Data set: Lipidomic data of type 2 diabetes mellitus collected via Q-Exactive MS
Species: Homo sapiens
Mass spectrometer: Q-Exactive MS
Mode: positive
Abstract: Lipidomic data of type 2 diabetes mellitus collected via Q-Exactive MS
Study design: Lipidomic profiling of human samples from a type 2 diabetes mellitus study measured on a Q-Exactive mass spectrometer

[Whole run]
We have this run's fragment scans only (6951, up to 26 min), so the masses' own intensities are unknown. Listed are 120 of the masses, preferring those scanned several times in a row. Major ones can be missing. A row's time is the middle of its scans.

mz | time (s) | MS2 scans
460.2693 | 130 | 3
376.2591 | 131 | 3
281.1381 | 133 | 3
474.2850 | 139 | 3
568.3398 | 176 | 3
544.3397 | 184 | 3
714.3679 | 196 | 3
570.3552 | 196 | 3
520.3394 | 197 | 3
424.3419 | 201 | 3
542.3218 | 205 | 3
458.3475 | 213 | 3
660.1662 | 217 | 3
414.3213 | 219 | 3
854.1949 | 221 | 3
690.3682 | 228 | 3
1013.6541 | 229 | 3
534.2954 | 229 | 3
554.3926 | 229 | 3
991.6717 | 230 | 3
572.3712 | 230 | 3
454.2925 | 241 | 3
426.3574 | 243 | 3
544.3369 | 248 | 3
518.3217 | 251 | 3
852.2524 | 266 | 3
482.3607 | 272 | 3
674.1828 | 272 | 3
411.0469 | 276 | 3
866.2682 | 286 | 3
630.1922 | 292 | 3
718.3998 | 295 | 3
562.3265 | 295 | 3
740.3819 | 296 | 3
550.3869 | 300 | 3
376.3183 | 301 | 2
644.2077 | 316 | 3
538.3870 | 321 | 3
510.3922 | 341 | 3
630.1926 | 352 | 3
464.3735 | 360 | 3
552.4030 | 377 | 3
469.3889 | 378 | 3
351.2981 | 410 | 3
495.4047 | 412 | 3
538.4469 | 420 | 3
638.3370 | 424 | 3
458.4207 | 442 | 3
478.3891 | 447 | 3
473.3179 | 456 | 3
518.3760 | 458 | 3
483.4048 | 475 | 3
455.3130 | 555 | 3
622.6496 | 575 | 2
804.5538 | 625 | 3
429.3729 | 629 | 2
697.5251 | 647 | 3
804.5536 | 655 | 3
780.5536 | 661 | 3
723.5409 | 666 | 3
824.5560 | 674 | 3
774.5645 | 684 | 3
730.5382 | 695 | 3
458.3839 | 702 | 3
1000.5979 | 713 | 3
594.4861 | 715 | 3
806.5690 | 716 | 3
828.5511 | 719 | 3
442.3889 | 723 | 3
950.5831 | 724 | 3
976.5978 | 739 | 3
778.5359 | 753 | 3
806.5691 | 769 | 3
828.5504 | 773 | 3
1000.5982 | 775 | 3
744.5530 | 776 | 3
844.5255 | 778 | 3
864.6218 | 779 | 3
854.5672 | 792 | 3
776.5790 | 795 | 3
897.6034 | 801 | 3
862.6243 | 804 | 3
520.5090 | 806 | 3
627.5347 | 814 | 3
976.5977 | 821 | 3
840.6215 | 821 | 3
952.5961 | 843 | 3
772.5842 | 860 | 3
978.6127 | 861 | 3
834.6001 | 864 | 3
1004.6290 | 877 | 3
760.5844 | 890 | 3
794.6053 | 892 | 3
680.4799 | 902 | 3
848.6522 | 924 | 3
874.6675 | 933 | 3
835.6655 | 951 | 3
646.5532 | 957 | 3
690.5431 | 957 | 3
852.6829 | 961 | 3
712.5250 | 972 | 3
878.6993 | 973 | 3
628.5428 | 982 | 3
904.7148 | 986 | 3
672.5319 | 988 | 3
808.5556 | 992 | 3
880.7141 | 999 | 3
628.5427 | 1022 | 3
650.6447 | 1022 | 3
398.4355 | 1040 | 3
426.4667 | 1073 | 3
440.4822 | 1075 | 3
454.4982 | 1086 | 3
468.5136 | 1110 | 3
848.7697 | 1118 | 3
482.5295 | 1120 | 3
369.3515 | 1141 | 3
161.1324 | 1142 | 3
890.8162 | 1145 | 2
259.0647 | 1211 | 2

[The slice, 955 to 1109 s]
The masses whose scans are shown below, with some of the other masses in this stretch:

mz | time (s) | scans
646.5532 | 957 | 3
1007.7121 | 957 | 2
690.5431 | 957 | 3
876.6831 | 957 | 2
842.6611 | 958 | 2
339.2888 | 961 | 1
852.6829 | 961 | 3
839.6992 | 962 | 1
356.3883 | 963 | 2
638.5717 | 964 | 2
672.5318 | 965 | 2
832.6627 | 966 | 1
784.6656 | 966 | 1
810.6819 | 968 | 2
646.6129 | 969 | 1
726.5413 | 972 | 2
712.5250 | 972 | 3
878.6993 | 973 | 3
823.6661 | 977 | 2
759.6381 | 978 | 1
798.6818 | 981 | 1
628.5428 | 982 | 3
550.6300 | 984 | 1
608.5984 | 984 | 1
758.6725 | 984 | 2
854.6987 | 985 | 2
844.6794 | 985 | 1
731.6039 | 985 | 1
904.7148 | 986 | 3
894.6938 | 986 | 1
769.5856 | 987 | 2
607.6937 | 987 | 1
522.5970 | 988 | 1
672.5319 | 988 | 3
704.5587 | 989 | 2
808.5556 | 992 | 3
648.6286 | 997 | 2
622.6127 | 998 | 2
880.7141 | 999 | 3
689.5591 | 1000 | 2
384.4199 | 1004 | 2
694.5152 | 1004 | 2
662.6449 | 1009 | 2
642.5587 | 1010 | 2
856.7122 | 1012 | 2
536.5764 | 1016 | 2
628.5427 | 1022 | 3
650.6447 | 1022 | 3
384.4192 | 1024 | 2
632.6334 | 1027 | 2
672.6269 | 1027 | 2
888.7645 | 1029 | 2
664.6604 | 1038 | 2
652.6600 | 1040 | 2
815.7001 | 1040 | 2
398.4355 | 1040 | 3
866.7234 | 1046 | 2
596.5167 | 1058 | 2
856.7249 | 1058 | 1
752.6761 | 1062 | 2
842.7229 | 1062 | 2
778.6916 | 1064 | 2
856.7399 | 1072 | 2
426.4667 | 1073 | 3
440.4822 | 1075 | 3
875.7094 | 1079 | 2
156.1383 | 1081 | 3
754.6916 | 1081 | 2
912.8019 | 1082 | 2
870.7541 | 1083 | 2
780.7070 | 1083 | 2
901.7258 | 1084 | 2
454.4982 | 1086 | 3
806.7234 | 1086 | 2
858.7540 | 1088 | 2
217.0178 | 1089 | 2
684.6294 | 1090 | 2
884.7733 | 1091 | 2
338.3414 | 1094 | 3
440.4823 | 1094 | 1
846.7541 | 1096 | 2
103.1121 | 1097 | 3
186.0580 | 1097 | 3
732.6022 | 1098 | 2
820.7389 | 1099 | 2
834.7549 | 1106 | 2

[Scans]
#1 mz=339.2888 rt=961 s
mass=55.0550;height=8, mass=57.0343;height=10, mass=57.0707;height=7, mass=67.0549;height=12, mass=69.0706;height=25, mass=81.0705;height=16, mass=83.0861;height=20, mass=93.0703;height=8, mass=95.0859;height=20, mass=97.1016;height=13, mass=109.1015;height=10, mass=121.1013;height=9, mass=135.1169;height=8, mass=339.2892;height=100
The ion is C21H39O3+. Estimated probability 1.00. Class: Glycerolipids. Possibly formed in the source.
Annotated peaks:
339.2892 C21H39O3+ (precursor)
135.1169 C10H15+
121.1013 C9H13+
109.1015 C8H13+
97.1016 C7H13+
95.0859 C7H11+
93.0703 C7H9+
83.0861 C6H11+
81.0705 C6H9+
69.0706 C5H9+
67.0549 C5H7+
57.0707 C4H9+
57.0343 C3H5O+
55.0550 C4H7+

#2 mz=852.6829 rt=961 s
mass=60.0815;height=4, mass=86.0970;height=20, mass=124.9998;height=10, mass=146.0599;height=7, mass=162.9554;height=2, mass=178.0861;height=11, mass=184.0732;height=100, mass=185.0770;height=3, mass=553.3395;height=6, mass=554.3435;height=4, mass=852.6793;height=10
ether phosphatidylcholine; PC O-42:4; C50H94NO7P; [M+H]+.
Annotated peaks:
852.6793 C50H95NO7P+ (precursor)
184.0732 C5H15NO4P+
178.0861 C10H12NO2+
146.0599 C9H8NO+
124.9998 C2H6O4P+
86.0970 C5H12N+

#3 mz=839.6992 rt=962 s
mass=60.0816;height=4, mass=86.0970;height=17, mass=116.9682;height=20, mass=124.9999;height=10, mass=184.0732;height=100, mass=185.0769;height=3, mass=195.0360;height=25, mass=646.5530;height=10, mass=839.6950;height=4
Level 3: SM 44:3;O2 | C49H95N2O6P | [M+H]+.
Annotated peaks:
839.6950 C49H96N2O6P+ (precursor)
184.0732 C5H15NO4P+
124.9999 C2H6O4P+
86.0970 C5H12N+

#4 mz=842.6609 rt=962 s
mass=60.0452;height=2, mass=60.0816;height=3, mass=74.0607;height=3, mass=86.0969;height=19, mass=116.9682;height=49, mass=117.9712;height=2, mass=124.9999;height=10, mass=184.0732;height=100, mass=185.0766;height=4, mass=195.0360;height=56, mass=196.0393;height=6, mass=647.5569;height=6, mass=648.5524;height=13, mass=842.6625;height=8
[M+H]+ of PC 40:2, C48H92NO8P (rule-based lipid annotation). Only the total of carbons and double bonds is known.
Annotated peaks:
842.6625 C48H93NO8P+ (precursor)
647.5569 C41H76O3P+
184.0732 C5H15NO4P+
124.9999 C2H6O4P+
86.0969 C5H12N+

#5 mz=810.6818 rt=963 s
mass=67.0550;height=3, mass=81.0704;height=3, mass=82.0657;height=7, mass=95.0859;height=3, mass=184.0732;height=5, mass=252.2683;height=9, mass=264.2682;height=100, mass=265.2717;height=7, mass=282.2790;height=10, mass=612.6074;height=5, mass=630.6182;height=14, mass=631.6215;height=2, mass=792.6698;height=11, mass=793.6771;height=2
Level 3: HexCer 18:1;O2/24:1 | C48H91NO8 | [M+H]+.
Annotated peaks:
82.0657 C5H8N+

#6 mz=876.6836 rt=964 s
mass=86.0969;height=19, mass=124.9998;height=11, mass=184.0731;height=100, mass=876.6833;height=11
Lipid: PC O-44:6 (C52H94NO7P, [M+H]+).
Annotated peaks:
876.6833 C52H95NO7P+ (precursor)
184.0731 C5H15NO4P+
124.9998 C2H6O4P+
86.0969 C5H12N+

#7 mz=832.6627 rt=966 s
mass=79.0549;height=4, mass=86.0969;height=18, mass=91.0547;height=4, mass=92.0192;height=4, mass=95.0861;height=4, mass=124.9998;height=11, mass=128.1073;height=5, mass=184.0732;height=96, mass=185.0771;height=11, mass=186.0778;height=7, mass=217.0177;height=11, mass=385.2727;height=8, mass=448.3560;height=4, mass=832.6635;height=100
Appears at about the same time as scan 5, and together they fit one molecule, C48H91NO8, as [M+H]+ there and [M+Na]+ here. From this scan alone: Low-mass fragments fit 128.1073 C7H14NO+, 86.0969 C5H12N+.

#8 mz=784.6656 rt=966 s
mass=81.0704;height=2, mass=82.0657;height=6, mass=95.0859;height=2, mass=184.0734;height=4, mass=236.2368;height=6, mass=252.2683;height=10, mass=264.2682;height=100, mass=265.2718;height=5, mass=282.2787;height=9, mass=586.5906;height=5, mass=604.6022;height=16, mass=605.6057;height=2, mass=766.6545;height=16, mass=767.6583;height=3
The fragments point to hexosylceramide: HexCer 18:1;O2/22:0, C46H89NO8, [M+H]+.
Annotated peaks:
82.0657 C5H8N+

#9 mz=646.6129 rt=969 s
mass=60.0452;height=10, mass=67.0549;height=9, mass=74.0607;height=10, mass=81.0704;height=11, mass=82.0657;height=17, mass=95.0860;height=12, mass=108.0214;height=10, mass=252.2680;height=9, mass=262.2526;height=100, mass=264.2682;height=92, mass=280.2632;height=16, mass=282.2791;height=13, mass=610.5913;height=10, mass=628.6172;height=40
Cer 42:3;O2, C42H79NO3, [M+H]+; ceramide by its class-specific fragments.
Annotated peaks:
282.2791 C18H36NO+
95.0860 C7H11+
82.0657 C5H8N+
81.0704 C6H9+
74.0607 C3H8NO+
67.0549 C5H7+
60.0452 C2H6NO+

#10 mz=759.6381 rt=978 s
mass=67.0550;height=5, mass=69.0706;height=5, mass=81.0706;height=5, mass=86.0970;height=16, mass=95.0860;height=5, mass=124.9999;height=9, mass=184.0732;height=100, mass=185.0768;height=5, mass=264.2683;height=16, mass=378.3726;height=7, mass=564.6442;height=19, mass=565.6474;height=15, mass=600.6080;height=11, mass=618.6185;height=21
The ion is C43H88N2O6P+. Estimated probability 0.99. Class: Organic phosphoric acids and derivatives.
Annotated peaks:
618.6185 C41H80NO2+
600.6080 C41H78NO+
564.6442 C39H82N+
184.0732 C5H15NO4P+
124.9999 C2H6O4P+
95.0860 C7H11+
86.0970 C5H12N+
81.0706 C6H9+
69.0706 C5H9+
67.0550 C5H7+

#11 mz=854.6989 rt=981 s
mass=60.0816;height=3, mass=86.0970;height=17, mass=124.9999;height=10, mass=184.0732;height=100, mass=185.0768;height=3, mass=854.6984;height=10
Lipid: PC O-42:3 (C50H96NO7P, [M+H]+).
Annotated peaks:
854.6984 C50H97NO7P+ (precursor)
184.0732 C5H15NO4P+
124.9999 C2H6O4P+
86.0970 C5H12N+

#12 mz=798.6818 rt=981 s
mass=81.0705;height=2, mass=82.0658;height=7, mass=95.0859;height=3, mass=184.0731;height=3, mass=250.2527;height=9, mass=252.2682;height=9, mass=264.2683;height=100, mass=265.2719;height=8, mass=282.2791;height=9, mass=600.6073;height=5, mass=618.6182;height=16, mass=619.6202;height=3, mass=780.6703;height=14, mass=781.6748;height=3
HexCer 18:1;O2/23:0, C47H91NO8, [M+H]+; hexosylceramide by its class-specific fragments.
Annotated peaks:
618.6182 C41H80NO2+
282.2791 C18H36NO+
82.0658 C5H8N+

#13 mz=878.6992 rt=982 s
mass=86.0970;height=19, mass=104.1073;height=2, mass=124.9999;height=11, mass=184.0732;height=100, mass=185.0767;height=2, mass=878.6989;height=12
Lipid: PC O-44:5 (C52H96NO7P, [M+H]+).
Annotated peaks:
878.6989 C52H97NO7P+ (precursor)
184.0732 C5H15NO4P+
124.9999 C2H6O4P+
86.0970 C5H12N+

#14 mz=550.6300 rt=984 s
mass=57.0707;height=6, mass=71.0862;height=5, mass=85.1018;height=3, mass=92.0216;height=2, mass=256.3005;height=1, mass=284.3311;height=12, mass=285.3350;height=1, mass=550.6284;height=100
The ion is C38H80N+. Estimated probability 0.99. Class: Organonitrogen compounds.
Annotated peaks:
550.6284 C38H80N+ (precursor)
284.3311 C19H42N+
256.3005 C17H38N+
85.1018 C6H13+
71.0862 C5H11+
57.0707 C4H9+

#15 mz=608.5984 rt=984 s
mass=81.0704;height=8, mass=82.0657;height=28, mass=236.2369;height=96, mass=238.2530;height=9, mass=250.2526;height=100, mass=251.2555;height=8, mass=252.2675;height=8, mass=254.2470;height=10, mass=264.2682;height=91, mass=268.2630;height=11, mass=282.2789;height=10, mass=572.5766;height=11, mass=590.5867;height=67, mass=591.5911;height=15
ceramide; Cer 39:1;O2; C39H77NO3; [M+H]+. Sum composition; the individual chains are not resolved.
Annotated peaks:
572.5766 C39H74NO+ (2 H2O lost)
238.2530 C16H32N+
82.0657 C5H8N+
81.0704 C6H9+

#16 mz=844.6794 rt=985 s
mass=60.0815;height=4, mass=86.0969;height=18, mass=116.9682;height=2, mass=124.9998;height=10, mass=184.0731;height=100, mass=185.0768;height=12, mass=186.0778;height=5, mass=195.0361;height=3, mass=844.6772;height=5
[M+H]+ of PC 40:1, C48H94NO8P (rule-based lipid annotation).
Annotated peaks:
844.6772 C48H95NO8P+ (precursor)
184.0731 C5H15NO4P+
124.9998 C2H6O4P+
86.0969 C5H12N+

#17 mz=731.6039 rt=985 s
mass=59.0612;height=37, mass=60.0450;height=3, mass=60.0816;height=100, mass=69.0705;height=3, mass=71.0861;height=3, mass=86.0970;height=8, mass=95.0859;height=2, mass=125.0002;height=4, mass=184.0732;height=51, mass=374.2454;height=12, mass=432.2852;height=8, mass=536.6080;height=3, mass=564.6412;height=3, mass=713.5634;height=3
Lipid: SM 36:1;O2 (C41H83N2O6P, [M+H]+).
Annotated peaks:
374.2454 C19H37NO4P+
184.0732 C5H15NO4P+
86.0970 C5H12N+
60.0816 C3H10N+
59.0612 C2H7N2+

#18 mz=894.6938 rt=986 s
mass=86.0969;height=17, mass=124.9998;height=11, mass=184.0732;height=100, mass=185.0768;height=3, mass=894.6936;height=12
Fragments are those of a phosphatidylcholine. Mass fits PC 44:4, C52H96NO8P, as [M+H]+. Sum composition; the individual chains are not resolved.
Annotated peaks:
894.6936 C52H97NO8P+ (precursor)
184.0732 C5H15NO4P+
124.9998 C2H6O4P+
86.0969 C5H12N+

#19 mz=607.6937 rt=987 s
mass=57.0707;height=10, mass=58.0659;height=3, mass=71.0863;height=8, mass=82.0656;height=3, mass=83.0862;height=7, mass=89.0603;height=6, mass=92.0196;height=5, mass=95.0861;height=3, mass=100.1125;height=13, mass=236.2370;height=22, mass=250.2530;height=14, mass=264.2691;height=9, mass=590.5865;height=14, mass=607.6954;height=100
Low-mass fragments fit 100.1125 C6H14N+, 95.0861 C7H11+, 89.0603 C4H9O2+, 83.0862 C6H11+, 82.0656 C5H8N+. Often a marker: 89.0603 (polyethylene glycol unit); isomers are possible.

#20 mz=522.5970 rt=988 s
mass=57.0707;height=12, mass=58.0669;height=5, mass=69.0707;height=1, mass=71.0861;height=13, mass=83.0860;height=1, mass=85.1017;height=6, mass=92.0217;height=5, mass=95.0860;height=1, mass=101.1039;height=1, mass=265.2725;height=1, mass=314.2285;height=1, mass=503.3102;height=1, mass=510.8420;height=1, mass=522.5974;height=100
The ion is C36H76N+. Estimated probability 0.99. Class: Organonitrogen compounds.
Annotated peaks:
522.5974 C36H76N+ (precursor)
85.1017 C6H13+
83.0860 C6H11+
71.0861 C5H11+
69.0707 C5H9+
57.0707 C4H9+

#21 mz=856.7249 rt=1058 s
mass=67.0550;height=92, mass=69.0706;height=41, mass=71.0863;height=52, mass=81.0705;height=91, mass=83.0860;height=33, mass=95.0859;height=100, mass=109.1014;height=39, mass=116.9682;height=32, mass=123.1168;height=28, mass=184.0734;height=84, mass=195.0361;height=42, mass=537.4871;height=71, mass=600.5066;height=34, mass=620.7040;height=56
Low-mass fragments fit 123.1168 C9H15+, 109.1014 C8H13+, 95.0859 C7H11+, 83.0860 C6H11+, 81.0705 C6H9+, 71.0863 C5H11+, 69.0706 C5H9+, 67.0550 C5H7+.

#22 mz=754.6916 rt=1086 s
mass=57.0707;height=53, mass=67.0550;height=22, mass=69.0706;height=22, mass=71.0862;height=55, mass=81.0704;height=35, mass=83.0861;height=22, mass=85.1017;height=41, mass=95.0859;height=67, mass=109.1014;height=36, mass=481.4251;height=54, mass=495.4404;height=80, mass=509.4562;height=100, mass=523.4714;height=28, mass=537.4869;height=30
The ion is C46H92NO6+. Estimated probability 0.99. Class: Glycerolipids.
Annotated peaks:
481.4251 C30H57O4+
109.1014 C8H13+
95.0859 C7H11+
85.1017 C6H13+
83.0861 C6H11+
81.0704 C6H9+
71.0862 C5H11+
69.0706 C5H9+
67.0550 C5H7+
57.0707 C4H9+

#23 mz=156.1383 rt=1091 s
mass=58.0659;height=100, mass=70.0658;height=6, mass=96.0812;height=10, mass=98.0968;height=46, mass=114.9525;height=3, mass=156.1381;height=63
Tentatively Triacetonamine, CC1(C)CC(=O)CC(C)(C)N1 (C9H17NO, [M+H]+). Estimated probability 0.66.
Annotated peaks:
156.1381 C9H18NO+ (precursor)
98.0968 C6H12N+ (C3H6O lost)
96.0812 C6H10N+ (C3H8O lost)
70.0658 C4H8N+ (C5H10O lost)
58.0659 C3H8N+ (C6H10O lost)
Chance of each structure for C9H17NO [M+H]+:
Triacetonamine, CC1(C)CC(=O)CC(C)(C)N1: 66%
other: 34%

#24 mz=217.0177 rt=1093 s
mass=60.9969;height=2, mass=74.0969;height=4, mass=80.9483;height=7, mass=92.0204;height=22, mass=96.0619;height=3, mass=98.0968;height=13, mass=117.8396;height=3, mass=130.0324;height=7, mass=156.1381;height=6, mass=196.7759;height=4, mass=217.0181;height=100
Reads as inorganic or metal-containing ion. A better scan would help confirm this. Estimated probability 0.78.

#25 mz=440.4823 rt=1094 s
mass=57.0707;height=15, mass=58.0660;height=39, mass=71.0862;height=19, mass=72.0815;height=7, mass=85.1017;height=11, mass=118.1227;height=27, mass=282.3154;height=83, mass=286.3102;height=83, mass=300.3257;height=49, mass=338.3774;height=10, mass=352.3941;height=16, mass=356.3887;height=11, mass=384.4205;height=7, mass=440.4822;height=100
The ion is C29H62NO+.

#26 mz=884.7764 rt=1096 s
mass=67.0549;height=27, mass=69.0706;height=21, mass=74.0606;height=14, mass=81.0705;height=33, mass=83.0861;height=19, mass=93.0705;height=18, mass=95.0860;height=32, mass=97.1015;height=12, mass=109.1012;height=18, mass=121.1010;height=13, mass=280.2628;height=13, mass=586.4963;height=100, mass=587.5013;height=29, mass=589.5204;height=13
Low-mass fragments fit 109.1012 C8H13+, 97.1015 C7H13+, 95.0860 C7H11+, 93.0705 C7H9+, 83.0861 C6H11+, 81.0705 C6H9+, 74.0606 C3H8NO+, 69.0706 C5H9+, 67.0549 C5H7+.

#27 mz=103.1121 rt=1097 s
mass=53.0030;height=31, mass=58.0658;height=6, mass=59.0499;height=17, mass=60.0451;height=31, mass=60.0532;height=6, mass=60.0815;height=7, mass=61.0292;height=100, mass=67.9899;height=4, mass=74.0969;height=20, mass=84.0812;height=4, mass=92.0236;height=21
Low-mass fragments fit 74.0969 C4H12N+, 60.0815 C3H10N+, 59.0499 C3H7O+, 58.0658 C3H8N+.

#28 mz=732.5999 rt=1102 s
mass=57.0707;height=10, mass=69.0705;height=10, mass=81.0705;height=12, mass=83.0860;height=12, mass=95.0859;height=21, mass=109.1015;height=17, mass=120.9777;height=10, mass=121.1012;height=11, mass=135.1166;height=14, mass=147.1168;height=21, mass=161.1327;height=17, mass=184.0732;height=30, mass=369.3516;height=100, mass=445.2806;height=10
Low-mass fragments fit 161.1327 C12H17+, 147.1168 C11H15+, 121.1012 C9H13+, 109.1015 C8H13+, 95.0859 C7H11+, 83.0860 C6H11+, 81.0705 C6H9+, 69.0705 C5H9+. Candidate ion formulas, none certain: C41H82NO9+, score 0.29.

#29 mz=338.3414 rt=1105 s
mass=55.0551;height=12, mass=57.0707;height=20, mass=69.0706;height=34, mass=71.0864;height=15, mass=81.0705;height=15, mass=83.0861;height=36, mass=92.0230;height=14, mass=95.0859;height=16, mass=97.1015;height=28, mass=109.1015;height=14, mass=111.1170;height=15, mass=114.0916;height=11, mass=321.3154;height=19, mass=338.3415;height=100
A weak lead: FA 22:1 amide, C22H43NO, [M+H]+. Estimated probability 0.57.
Annotated peaks:
338.3415 C22H44NO+ (precursor)
321.3154 C22H41O+ (NH3 lost)
114.0916 C6H12NO+
111.1170 C8H15+
109.1015 C8H13+
97.1015 C7H13+
95.0859 C7H11+
83.0861 C6H11+
81.0705 C6H9+
71.0864 C5H11+
69.0706 C5H9+
57.0707 C4H9+
55.0551 C4H7+

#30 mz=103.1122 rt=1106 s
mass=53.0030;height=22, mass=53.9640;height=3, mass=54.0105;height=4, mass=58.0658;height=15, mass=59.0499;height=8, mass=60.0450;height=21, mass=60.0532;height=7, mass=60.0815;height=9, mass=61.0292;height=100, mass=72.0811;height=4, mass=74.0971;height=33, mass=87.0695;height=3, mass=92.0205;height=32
Low-mass fragments fit 74.0971 C4H12N+, 60.0815 C3H10N+, 59.0499 C3H7O+, 58.0658 C3H8N+.

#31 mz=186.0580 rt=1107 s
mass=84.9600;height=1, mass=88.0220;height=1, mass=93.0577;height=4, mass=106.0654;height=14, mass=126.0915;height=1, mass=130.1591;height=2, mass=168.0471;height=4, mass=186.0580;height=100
Tentative composition C8H12NO2S+. Estimated probability 0.62.
Annotated peaks:
186.0580 C8H12NO2S+ (precursor)
126.0915 C7H12NO+ (COS lost)
106.0654 C7H8N+ (CH4O2S lost)
93.0577 C6H7N+•
88.0220 C3H6NS+ (C5H6O2 lost)

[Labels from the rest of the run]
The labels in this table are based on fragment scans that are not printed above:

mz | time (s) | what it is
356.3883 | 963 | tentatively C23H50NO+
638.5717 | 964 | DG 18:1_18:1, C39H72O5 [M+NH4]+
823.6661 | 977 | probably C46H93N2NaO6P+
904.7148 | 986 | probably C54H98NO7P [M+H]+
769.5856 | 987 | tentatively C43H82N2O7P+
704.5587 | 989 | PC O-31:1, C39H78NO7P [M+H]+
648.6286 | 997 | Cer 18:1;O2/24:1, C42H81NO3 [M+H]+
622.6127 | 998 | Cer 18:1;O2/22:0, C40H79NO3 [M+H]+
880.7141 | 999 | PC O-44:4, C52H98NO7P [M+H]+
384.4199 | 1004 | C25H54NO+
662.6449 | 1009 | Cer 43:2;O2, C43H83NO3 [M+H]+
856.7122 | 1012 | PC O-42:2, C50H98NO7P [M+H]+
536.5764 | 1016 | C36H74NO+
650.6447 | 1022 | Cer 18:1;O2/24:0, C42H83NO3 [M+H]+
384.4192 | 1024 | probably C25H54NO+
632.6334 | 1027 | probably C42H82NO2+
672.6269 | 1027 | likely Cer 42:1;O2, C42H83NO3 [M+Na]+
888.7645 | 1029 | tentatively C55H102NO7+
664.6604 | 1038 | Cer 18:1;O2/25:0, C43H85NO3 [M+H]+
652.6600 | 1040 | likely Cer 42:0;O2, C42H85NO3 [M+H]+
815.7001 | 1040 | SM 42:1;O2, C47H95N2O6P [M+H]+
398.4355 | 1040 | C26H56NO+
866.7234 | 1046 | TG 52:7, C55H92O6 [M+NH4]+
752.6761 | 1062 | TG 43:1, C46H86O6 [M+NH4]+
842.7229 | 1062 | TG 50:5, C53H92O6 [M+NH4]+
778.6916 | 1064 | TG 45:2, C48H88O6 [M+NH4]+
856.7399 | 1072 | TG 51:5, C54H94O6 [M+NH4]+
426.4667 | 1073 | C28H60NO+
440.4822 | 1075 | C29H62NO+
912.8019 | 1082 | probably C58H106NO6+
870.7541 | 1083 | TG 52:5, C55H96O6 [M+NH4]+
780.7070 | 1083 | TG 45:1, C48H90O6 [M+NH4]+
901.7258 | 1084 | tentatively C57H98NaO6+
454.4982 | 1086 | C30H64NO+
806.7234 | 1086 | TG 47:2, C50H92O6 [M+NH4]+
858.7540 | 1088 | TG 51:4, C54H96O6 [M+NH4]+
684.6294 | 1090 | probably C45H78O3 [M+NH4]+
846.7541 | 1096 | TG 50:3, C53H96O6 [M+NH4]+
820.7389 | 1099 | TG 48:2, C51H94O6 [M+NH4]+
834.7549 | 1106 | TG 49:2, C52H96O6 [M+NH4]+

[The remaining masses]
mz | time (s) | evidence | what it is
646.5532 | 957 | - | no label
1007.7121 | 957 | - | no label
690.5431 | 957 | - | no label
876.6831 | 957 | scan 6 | PC O-44:6, C52H94NO7P [M+H]+
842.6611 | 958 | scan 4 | PC 40:2, C48H92NO8P [M+H]+
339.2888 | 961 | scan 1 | C21H39O3+
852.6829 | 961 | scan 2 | PC O-42:4, C50H94NO7P [M+H]+
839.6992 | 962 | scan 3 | SM 44:3;O2, C49H95N2O6P [M+H]+
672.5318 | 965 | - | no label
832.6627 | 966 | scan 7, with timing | probably [M+Na]+ of the molecule that gives 810.6819 (HexCer 18:1;O2/24:1)
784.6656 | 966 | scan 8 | HexCer 18:1;O2/22:0, C46H89NO8 [M+H]+
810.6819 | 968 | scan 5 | HexCer 18:1;O2/24:1, C48H91NO8 [M+H]+
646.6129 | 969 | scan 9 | Cer 42:3;O2, C42H79NO3 [M+H]+
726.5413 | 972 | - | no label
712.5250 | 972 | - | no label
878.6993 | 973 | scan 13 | PC O-44:5, C52H96NO7P [M+H]+
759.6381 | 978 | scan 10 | C43H88N2O6P+
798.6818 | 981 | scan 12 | HexCer 18:1;O2/23:0, C47H91NO8 [M+H]+
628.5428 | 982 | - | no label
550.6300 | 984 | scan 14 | C38H80N+
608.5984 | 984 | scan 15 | Cer 39:1;O2, C39H77NO3 [M+H]+
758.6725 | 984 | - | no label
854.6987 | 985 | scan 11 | PC O-42:3, C50H96NO7P [M+H]+
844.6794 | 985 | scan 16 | PC 40:1, C48H94NO8P [M+H]+
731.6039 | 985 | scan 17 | SM 36:1;O2, C41H83N2O6P [M+H]+
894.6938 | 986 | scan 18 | PC 44:4, C52H96NO8P [M+H]+
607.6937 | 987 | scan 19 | no label
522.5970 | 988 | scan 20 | C36H76N+
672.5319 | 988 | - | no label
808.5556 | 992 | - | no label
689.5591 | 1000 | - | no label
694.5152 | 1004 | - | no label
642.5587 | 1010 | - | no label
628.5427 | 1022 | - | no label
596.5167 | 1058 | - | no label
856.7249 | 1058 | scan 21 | no label
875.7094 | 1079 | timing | probably [M+Na]+ of the molecule that gives 870.7541 (TG 52:5)
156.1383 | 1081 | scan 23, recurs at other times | tentatively Triacetonamine, C9H17NO [M+H]+, usually a lab contaminant (perhaps background, or a peak's tail)
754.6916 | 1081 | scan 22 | C46H92NO6+
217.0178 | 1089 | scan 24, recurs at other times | probably an inorganic or metal-containing ion (perhaps background, or a peak's tail)
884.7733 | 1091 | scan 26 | no label
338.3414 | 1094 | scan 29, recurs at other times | tentatively FA 22:1 amide, C22H43NO [M+H]+, usually a lab contaminant (perhaps background, or a peak's tail)
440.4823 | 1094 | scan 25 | probably C29H62NO+
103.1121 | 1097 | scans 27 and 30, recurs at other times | no label (perhaps background, or a peak's tail)
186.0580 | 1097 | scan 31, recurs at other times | tentatively C8H12NO2S+ (perhaps background, or a peak's tail)
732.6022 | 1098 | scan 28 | no label

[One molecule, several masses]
- At 968 s, 2 masses probably come from one molecule, HexCer 18:1;O2/24:1 (C48H91NO8): 810.6819 [M+H]+ and 832.6627 [M+Na]+.
- At 1083 s, 2 masses probably come from one molecule, TG 52:5 (C55H96O6): 870.7541 [M+NH4]+ and 875.7094 [M+Na]+.